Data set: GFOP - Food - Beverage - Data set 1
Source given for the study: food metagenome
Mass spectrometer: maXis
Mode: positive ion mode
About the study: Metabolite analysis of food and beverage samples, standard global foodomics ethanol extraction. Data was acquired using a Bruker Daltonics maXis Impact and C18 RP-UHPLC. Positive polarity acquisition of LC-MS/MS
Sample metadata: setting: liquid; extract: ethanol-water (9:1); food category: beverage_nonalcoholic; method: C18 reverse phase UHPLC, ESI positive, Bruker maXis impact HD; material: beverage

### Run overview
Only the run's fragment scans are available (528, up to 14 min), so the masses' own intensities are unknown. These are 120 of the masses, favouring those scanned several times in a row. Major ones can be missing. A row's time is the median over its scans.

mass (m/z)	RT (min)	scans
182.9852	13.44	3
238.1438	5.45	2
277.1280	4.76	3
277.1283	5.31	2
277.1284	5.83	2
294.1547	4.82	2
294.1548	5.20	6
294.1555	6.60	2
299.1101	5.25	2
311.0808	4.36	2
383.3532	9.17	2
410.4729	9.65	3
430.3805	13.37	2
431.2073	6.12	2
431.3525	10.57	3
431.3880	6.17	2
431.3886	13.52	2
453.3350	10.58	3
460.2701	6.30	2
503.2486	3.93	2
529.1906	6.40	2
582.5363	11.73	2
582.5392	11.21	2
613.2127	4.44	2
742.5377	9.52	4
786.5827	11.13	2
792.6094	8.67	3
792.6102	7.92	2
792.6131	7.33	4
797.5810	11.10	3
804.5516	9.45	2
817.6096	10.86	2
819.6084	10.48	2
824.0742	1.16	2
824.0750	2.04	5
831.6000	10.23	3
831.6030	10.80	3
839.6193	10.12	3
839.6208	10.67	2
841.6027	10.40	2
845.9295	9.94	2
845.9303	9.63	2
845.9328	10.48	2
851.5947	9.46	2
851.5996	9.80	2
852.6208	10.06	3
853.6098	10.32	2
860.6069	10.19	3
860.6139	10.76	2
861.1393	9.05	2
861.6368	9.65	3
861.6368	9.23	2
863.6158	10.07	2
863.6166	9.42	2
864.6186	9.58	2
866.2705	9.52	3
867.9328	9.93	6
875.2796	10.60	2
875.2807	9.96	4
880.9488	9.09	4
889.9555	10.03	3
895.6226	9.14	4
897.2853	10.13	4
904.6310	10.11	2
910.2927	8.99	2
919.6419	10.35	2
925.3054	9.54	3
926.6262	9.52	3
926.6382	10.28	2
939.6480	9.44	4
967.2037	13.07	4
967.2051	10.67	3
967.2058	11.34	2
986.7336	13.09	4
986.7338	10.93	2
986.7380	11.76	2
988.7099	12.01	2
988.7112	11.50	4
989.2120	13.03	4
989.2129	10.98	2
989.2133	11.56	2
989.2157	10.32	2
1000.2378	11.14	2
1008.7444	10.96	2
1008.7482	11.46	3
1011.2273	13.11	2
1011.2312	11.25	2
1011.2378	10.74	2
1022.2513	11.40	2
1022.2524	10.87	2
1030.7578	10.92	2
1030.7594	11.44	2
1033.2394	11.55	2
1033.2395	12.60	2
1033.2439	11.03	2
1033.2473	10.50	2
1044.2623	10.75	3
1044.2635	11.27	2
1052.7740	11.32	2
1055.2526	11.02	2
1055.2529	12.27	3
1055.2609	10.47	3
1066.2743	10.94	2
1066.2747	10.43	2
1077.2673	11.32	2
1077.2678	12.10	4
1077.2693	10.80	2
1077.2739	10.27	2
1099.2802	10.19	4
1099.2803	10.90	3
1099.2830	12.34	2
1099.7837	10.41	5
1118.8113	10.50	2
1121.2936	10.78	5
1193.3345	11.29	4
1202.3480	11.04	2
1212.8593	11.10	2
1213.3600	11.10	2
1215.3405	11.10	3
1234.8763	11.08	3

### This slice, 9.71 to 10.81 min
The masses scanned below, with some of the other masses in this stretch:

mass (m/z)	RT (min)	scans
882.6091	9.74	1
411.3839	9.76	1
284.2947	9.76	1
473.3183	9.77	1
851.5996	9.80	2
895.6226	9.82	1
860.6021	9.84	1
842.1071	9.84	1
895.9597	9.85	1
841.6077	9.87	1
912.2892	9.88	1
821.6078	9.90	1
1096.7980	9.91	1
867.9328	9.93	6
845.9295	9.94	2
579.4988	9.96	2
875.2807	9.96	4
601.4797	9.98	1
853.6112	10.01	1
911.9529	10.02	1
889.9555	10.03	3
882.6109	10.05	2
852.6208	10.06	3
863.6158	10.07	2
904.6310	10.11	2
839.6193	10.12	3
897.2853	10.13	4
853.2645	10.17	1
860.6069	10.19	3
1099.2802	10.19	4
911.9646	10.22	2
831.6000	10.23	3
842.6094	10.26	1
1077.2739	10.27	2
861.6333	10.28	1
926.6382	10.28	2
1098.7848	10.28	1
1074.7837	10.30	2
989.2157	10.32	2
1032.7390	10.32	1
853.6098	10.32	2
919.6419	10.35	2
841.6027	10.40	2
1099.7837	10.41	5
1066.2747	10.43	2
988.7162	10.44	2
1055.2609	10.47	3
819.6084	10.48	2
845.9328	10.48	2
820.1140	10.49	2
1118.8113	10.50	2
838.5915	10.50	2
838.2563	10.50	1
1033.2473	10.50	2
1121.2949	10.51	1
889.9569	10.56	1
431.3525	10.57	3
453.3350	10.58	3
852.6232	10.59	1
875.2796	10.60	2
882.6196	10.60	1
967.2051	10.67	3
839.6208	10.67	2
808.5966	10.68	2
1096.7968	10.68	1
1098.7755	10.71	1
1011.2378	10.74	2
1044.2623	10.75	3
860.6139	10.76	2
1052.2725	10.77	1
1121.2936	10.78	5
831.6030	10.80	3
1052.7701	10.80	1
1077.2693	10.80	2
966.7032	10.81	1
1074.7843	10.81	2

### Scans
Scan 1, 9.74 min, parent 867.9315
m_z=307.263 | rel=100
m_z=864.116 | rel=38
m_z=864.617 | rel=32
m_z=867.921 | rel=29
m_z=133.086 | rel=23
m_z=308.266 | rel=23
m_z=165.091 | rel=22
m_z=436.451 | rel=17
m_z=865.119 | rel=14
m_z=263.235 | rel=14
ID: No confident match or formula.

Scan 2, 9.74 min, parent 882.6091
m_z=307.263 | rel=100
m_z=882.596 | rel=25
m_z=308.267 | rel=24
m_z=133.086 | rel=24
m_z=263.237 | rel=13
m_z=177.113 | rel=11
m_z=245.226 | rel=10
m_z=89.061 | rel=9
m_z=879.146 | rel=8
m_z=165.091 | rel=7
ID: Best ion formula, uncertain: C45H89NO13P+. This ion alone may not settle the call. Estimated probability 0.77.

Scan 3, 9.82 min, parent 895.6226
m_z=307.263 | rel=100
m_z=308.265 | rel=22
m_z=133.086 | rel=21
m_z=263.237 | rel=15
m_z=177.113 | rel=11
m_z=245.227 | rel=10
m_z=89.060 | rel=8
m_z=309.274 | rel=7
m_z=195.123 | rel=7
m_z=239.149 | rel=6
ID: Fragments with one fitting formula: 89.060 C4H9O2+.

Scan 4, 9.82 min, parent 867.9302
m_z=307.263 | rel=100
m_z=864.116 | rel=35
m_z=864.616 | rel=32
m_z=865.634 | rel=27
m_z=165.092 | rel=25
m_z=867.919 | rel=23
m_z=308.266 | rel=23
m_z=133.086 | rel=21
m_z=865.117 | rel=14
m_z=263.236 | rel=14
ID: Unknown.

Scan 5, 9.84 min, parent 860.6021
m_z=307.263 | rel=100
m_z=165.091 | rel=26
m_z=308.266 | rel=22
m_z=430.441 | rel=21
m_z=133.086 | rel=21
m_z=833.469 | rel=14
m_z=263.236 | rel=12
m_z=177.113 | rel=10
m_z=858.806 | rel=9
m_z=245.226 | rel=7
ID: Unknown.

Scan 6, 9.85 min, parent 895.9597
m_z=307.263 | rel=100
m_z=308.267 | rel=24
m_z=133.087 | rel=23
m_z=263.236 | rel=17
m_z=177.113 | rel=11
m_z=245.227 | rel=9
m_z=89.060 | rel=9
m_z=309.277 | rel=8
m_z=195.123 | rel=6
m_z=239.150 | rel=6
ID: Fragments with one fitting formula: 89.060 C4H9O2+.

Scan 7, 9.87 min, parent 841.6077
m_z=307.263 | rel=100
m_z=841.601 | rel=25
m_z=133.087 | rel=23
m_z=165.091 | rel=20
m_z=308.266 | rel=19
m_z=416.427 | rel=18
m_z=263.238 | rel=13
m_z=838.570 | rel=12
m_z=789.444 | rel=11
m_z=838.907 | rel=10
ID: Best ion formula, uncertain: C46H86N2O9P+. This ion alone may not settle the call. Estimated probability 0.83.
Assigned peaks:
  m/z 416.427 C29H54N+
  m/z 841.601 precursor

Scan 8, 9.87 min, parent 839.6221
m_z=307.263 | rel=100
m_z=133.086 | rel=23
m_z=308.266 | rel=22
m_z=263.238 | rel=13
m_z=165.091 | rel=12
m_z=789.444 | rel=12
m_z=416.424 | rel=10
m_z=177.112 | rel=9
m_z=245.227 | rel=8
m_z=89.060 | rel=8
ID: Fragments with one fitting formula: 89.060 C4H9O2+.

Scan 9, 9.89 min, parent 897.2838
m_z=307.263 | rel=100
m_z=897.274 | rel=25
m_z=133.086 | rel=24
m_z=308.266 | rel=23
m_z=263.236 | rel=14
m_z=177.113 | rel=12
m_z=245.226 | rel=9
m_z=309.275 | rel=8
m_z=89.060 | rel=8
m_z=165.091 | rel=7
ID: Fragments with one fitting formula: 89.060 C4H9O2+.

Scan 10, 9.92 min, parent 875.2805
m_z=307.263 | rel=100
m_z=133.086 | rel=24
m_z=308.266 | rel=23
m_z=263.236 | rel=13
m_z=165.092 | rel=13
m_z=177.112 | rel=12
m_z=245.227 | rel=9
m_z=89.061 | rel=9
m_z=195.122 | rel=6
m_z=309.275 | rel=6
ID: Fragments with one fitting formula: 89.061 C4H9O2+.

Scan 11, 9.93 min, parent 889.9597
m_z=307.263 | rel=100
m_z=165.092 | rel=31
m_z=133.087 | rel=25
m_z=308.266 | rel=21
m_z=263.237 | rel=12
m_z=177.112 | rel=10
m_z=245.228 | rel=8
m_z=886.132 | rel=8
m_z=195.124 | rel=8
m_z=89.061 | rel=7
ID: No confident match or formula.

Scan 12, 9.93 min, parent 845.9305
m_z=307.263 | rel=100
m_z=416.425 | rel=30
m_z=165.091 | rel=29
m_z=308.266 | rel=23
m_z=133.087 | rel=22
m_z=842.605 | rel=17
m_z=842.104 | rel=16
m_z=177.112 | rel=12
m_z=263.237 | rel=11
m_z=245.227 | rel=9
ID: Not annotated.

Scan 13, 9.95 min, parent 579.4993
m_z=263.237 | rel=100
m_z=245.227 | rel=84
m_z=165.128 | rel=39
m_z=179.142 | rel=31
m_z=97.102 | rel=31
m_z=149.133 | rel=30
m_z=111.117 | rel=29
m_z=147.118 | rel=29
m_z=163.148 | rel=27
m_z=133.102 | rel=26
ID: Best ion formula, uncertain: C36H67O5+. Estimated probability 0.52.
Assigned peaks:
  m/z 97.102 C7H13+
  m/z 111.117 C8H15+
  m/z 149.133 C11H17+
  m/z 163.148 C12H19+
  m/z 165.128 C11H17O+
Ranked candidates for C36H66O5 [M+H]+:
  CCCCCCC(O)CC=CCCCCCCCC(=O)OC(CC=CCCCCCCCC(=O)O)CCCCCC (0.16)
  CCCCCCC(O)CC=CCCCCCCCC(=O)OC(=O)CCCCCCCC=CCC(O)CCCCCC (0.07)
  CCCCCCC(CC=CCCCCCCCC(=O)O)OC(CC=CCCCCCCCC(=O)O)CCCCCC (0.05)
  10-[(Z)-10-hydroxyoctadec-12-enoyl]oxyoctadec-12-enoic acid, CCCCCC=CCC(O)CCCCCCCCC(=O)OC(CC=CCCCCC)CCCCCCCCC(=O)O (0.03)
  none of these (0.69)

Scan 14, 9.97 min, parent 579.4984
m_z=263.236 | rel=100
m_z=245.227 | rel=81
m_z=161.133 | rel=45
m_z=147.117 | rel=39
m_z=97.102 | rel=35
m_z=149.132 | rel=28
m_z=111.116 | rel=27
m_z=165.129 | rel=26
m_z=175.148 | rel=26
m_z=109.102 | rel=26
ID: Tentatively CCCCCCC(O)CC=CCCCCCCCC(=O)OC(CC=CCCCCCCCC(=O)O)CCCCCC or a related isomer (C36H66O5, [M+H]+). Estimated probability 0.52.
Assigned peaks:
  m/z 97.102 C7H13+
  m/z 109.102 C8H13+
  m/z 111.116 C8H15+
  m/z 147.117 C11H15+
  m/z 149.132 C11H17+
  m/z 161.133 C12H17+
  m/z 175.148 C13H19+
Ranked candidates for C36H66O5 [M+H]+:
  CCCCCCC(O)CC=CCCCCCCCC(=O)OC(CC=CCCCCCCCC(=O)O)CCCCCC (0.10)
  CCCCCCC(CC=CCCCCCCCC(=O)O)OC(CC=CCCCCCCCC(=O)O)CCCCCC (0.07)
  CCCCCC=CCC(CCCCCCCCC(=O)O)OC(CC=CCCCCC)CCCCCCCCC(=O)O (0.05)
  10-[(Z)-10-hydroxyoctadec-12-enoyl]oxyoctadec-12-enoic acid, CCCCCC=CCC(O)CCCCCCCCC(=O)OC(CC=CCCCCC)CCCCCCCCC(=O)O (0.04)
  CCCCCC=CCCC(CCCCCCCC(=O)O)OC(CCC=CCCCCC)CCCCCCCC(=O)O (0.03)
  none of these (0.71)

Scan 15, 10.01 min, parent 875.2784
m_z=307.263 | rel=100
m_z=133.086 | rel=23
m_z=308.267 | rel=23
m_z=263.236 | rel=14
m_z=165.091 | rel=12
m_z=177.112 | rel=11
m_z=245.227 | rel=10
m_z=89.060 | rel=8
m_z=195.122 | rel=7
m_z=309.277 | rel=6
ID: Fragments with one fitting formula: 89.060 C4H9O2+.

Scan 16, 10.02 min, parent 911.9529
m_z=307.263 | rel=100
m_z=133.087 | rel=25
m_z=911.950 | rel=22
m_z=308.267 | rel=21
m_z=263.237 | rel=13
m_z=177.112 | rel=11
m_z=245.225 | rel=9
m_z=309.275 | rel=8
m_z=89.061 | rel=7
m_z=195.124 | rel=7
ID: Fragments with one fitting formula: 89.061 C4H9O2+.

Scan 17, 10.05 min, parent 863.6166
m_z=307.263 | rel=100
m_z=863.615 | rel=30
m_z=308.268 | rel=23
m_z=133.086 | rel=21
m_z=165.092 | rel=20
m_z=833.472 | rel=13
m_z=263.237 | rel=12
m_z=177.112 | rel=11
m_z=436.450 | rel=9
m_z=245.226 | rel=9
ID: No confident match or formula.

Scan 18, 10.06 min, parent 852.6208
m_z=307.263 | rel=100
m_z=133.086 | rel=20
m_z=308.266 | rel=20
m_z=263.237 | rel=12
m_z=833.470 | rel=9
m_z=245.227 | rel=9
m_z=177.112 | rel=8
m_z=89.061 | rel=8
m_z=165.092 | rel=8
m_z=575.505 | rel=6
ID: Unassigned.

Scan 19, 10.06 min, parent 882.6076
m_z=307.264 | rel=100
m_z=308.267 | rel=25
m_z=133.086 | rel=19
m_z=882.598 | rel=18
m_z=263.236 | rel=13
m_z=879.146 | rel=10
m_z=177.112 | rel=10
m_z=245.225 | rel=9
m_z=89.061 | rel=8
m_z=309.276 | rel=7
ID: A weak lead: PI 36:1, C45H85O13P, [M+NH4]+. This ion alone may not settle the call. Estimated probability 0.68.

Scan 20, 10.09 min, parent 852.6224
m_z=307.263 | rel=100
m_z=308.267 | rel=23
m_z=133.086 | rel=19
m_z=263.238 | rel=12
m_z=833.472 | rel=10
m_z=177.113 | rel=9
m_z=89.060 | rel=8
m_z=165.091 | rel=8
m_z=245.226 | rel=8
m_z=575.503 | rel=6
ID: Fragments with one fitting formula: 89.060 C4H9O2+.

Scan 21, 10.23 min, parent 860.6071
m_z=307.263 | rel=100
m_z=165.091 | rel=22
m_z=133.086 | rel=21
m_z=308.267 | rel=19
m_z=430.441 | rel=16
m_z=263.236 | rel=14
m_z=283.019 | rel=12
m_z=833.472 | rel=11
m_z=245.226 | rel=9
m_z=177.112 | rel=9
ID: Unassigned.

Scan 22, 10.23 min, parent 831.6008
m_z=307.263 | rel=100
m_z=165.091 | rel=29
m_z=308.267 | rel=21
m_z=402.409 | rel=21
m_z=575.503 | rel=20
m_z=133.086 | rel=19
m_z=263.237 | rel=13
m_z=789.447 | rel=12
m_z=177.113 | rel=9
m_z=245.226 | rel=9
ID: Best ion formula, uncertain: C46H85N2NaO7P+. This ion alone may not settle the call. Estimated probability 0.64.

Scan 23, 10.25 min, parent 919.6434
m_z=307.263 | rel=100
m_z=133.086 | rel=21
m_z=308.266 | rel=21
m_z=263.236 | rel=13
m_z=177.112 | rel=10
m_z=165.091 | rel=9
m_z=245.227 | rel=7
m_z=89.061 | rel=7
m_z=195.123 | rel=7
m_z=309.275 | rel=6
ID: Fragments with one fitting formula: 89.061 C4H9O2+.

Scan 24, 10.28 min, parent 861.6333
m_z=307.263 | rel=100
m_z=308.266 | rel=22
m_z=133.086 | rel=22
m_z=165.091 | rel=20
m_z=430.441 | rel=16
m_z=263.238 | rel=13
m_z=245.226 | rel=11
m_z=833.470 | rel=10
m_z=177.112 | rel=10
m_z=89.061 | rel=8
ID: Fragments with one fitting formula: 89.061 C4H9O2+.

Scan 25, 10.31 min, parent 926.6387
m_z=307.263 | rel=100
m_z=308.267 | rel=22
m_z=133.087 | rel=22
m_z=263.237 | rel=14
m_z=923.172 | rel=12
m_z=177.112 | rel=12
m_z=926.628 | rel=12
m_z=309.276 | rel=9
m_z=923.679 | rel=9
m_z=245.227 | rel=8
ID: Unassigned.

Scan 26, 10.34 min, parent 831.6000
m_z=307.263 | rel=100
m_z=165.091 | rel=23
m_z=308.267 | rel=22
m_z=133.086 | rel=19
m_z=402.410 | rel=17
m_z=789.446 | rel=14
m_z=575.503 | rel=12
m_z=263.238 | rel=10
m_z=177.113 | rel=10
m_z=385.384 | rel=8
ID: Best ion formula, uncertain: C46H85N2NaO7P+. This ion alone may not settle the call. Estimated probability 0.61.
Assigned peaks:
  m/z 385.384 C28H49+
  m/z 402.410 C28H52N+

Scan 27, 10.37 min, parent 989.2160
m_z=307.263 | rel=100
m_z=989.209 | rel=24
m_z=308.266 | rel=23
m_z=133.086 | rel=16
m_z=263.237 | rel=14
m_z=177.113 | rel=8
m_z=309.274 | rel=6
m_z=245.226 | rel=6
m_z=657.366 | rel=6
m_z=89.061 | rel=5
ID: Fragments with one fitting formula: 89.061 C4H9O2+.

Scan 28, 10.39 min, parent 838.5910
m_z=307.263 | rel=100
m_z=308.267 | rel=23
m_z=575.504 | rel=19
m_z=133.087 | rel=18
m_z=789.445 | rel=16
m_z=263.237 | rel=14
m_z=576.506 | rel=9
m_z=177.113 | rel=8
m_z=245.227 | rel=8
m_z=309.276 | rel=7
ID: Best ion formula, uncertain: C47H85NO9P+. This ion alone may not settle the call. Estimated probability 0.51.
Assigned peaks:
  m/z 575.504 C37H67O4+

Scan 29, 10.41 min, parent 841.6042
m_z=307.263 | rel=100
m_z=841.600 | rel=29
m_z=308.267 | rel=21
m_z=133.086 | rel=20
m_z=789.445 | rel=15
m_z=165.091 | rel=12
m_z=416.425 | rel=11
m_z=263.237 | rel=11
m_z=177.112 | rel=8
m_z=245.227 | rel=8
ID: No annotation.

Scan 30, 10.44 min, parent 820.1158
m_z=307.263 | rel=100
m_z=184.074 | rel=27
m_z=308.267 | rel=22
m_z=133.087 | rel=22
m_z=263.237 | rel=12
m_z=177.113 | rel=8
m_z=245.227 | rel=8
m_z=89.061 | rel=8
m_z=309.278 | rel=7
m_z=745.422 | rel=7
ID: Fragments with one fitting formula: 89.061 C4H9O2+.

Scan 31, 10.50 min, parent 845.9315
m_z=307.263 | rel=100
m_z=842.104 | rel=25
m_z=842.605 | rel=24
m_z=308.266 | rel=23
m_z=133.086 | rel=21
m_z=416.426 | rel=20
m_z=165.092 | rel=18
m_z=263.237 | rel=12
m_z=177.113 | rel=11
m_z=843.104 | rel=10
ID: No annotation.

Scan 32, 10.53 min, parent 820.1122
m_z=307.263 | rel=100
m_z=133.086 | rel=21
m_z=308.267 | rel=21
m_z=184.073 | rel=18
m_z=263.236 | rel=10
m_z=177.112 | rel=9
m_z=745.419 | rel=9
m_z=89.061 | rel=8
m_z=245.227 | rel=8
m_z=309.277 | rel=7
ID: Fragments with one fitting formula: 89.061 C4H9O2+.

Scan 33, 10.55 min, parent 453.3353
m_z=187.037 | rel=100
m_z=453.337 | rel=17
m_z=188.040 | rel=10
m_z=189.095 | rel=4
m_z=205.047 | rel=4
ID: Best ion formula, uncertain: C28H46NaO3+. Estimated probability 0.58.
Assigned peaks:
  m/z 187.037 C9H8NaO3+
  m/z 453.337 precursor
Ranked candidates for C28H46O3 [M+Na]+:
  Cc1c(O)cc2c(c1C=O)OC(C)(CCCC(C)CCCC(C)CCCC(C)C)CC2 (0.11)
  Cc1cc(O)c(C=O)c2c1OC(C)(CCCC(C)CCCC(C)CCCC(C)C)CC2 (0.10)
  CC(=O)c1c(O)ccc2c1OC(C)(CCCC(C)CCCC(C)CCCC(C)C)CC2 (0.06)
  CC(=O)c1cc2c(cc1O)OC(C)(CCCC(C)CCCC(C)CCCC(C)C)CC2 (0.04)
  none of these (0.69)

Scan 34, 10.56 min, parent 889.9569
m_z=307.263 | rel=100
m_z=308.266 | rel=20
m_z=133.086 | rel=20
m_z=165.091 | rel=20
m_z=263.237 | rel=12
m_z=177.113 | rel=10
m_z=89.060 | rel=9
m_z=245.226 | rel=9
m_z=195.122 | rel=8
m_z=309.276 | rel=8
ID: Fragments with one fitting formula: 89.060 C4H9O2+.

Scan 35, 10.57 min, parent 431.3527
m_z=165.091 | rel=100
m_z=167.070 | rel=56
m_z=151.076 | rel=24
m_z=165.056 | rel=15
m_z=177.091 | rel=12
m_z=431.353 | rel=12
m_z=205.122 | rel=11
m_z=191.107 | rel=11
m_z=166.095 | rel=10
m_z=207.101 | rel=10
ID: Best ion formula, uncertain: C28H47O3+. A better scan would help confirm this. Estimated probability 0.70.
Assigned peaks:
  m/z 151.076 C9H11O2+
  m/z 167.070 C9H11O3+
  m/z 177.091 C11H13O2+
  m/z 191.107 C12H15O2+
  m/z 205.122 C13H17O2+
  m/z 431.353 precursor

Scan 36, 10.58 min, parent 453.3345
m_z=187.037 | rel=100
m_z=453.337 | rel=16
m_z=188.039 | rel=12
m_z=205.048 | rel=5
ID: Best ion formula, uncertain: C28H46NaO3+. Estimated probability 0.58.
Assigned peaks:
  m/z 187.037 C9H8NaO3+
  m/z 453.337 precursor
Ranked candidates for C28H46O3 [M+Na]+:
  Cc1c(O)cc2c(c1C=O)OC(C)(CCCC(C)CCCC(C)CCCC(C)C)CC2 (0.11)
  Cc1cc(O)c(C=O)c2c1OC(C)(CCCC(C)CCCC(C)CCCC(C)C)CC2 (0.10)
  CC(=O)c1c(O)ccc2c1OC(C)(CCCC(C)CCCC(C)CCCC(C)C)CC2 (0.06)
  CC(=O)c1cc2c(cc1O)OC(C)(CCCC(C)CCCC(C)CCCC(C)C)CC2 (0.04)
  none of these (0.69)

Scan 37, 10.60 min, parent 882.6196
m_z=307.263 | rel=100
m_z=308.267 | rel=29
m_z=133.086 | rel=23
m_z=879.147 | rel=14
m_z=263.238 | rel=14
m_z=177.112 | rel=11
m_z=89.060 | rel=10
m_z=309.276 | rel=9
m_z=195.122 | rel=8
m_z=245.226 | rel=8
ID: Best ion formula, uncertain: C47H90NNaO10P+. This ion alone may not settle the call. Estimated probability 0.72.
Assigned peaks:
  m/z 309.276 C18H38NaO2+

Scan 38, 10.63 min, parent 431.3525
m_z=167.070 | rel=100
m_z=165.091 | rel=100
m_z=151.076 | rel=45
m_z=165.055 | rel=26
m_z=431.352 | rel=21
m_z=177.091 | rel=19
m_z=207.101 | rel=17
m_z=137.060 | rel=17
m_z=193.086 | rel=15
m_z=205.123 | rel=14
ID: Best ion formula, uncertain: C28H47O3+. A better scan would help confirm this. Estimated probability 0.70.
Assigned peaks:
  m/z 137.060 C8H9O2+
  m/z 151.076 C9H11O2+
  m/z 165.055 C9H9O3+
  m/z 167.070 C9H11O3+
  m/z 177.091 C11H13O2+
  m/z 193.086 C11H13O3+
  m/z 205.123 C13H17O2+
  m/z 207.101 C12H15O3+
  m/z 431.352 precursor

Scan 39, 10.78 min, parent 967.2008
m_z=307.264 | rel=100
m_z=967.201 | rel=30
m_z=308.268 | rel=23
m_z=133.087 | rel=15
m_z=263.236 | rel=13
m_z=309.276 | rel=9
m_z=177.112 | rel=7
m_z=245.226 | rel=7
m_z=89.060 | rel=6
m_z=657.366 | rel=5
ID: Fragments with one fitting formula: 89.060 C4H9O2+.

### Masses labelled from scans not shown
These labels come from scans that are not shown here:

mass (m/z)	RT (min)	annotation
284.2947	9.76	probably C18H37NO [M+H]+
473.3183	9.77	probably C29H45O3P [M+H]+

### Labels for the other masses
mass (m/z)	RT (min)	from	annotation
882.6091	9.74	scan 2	tentatively C45H89NO13P+
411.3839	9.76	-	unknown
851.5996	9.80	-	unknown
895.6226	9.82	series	likely an ethoxylated polymer, in a series with steps of C2H4O
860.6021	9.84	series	likely an ethoxylated polymer, in a series with steps of C2H4O
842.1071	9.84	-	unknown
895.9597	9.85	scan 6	unknown
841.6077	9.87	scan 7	tentatively C46H86N2O9P+
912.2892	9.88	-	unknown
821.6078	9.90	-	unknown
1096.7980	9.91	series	likely an ethoxylated polymer, in a series with steps of C2H4O
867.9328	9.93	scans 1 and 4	unknown
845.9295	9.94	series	likely an ethoxylated polymer, in a series with steps of C2H4O
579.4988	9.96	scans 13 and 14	tentatively CCCCCCC(O)CC=CCCCCCCCC(=O)OC(CC=CCCCCCCCC(=O)O)CCCCCC or an isomer, C36H66O5 [M+H]+
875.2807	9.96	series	likely an ethoxylated polymer, in a series with steps of C2H4O
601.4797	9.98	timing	probably [M+Na]+ of the molecule that gives 579.4988 (C36H66O5)
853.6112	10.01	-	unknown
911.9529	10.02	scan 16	unknown
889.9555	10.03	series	likely an ethoxylated polymer, in a series with steps of C2H4O
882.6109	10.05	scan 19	tentatively PI 36:1, C45H85O13P [M+NH4]+
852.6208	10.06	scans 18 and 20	unknown
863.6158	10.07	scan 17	unknown
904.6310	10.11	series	likely an ethoxylated polymer, in a series with steps of C2H4O
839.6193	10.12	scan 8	unknown
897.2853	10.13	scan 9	unknown
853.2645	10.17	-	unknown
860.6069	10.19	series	likely an ethoxylated polymer, in a series with steps of C2H4O
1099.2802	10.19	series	likely an ethoxylated polymer, in a series with steps of C2H4O
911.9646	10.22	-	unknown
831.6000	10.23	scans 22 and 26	tentatively C46H85N2NaO7P+
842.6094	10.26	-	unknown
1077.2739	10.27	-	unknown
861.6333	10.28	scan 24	unknown
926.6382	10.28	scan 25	unknown
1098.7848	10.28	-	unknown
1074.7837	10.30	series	likely an ethoxylated polymer, in a series with steps of C2H4O
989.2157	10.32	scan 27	unknown
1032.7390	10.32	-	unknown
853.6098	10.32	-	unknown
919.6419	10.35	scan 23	unknown
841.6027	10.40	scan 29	unknown
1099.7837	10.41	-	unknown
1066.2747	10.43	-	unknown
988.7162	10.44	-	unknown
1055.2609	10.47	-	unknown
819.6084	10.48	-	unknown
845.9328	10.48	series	likely an ethoxylated polymer, in a series with steps of C2H4O
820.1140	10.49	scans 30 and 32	unknown
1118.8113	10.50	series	likely an ethoxylated polymer, in a series with steps of C2H4O
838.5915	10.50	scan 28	tentatively C47H85NO9P+
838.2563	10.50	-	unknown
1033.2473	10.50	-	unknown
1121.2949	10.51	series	likely an ethoxylated polymer, in a series with steps of C2H4O
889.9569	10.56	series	likely an ethoxylated polymer, in a series with steps of C2H4O
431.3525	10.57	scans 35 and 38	tentatively C28H47O3+
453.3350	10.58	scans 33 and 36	tentatively C28H46NaO3+
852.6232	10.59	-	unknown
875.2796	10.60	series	likely an ethoxylated polymer, in a series with steps of C2H4O
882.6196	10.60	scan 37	tentatively C47H90NNaO10P+
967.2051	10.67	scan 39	unknown
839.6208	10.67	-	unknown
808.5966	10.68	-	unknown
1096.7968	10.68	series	likely an ethoxylated polymer, in a series with steps of C2H4O
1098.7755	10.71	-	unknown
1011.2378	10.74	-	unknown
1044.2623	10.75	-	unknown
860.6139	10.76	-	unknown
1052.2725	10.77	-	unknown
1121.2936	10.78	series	likely an ethoxylated polymer, in a series with steps of C2H4O
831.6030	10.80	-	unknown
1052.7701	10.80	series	likely an ethoxylated polymer, in a series with steps of C2H4O
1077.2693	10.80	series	likely an ethoxylated polymer, in a series with steps of C2H4O
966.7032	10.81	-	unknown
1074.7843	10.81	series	likely an ethoxylated polymer, in a series with steps of C2H4O

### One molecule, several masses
- At 9.96 min, 2 masses probably come from one molecule, tentatively CCCCCCC(O)CC=CCCCCCCCC(=O)OC(CC=CCCCCCCCC(=O)O)CCCCCC or an isomer (C36H66O5): 579.4988 [M+H]+ and 601.4797 [M+Na]+.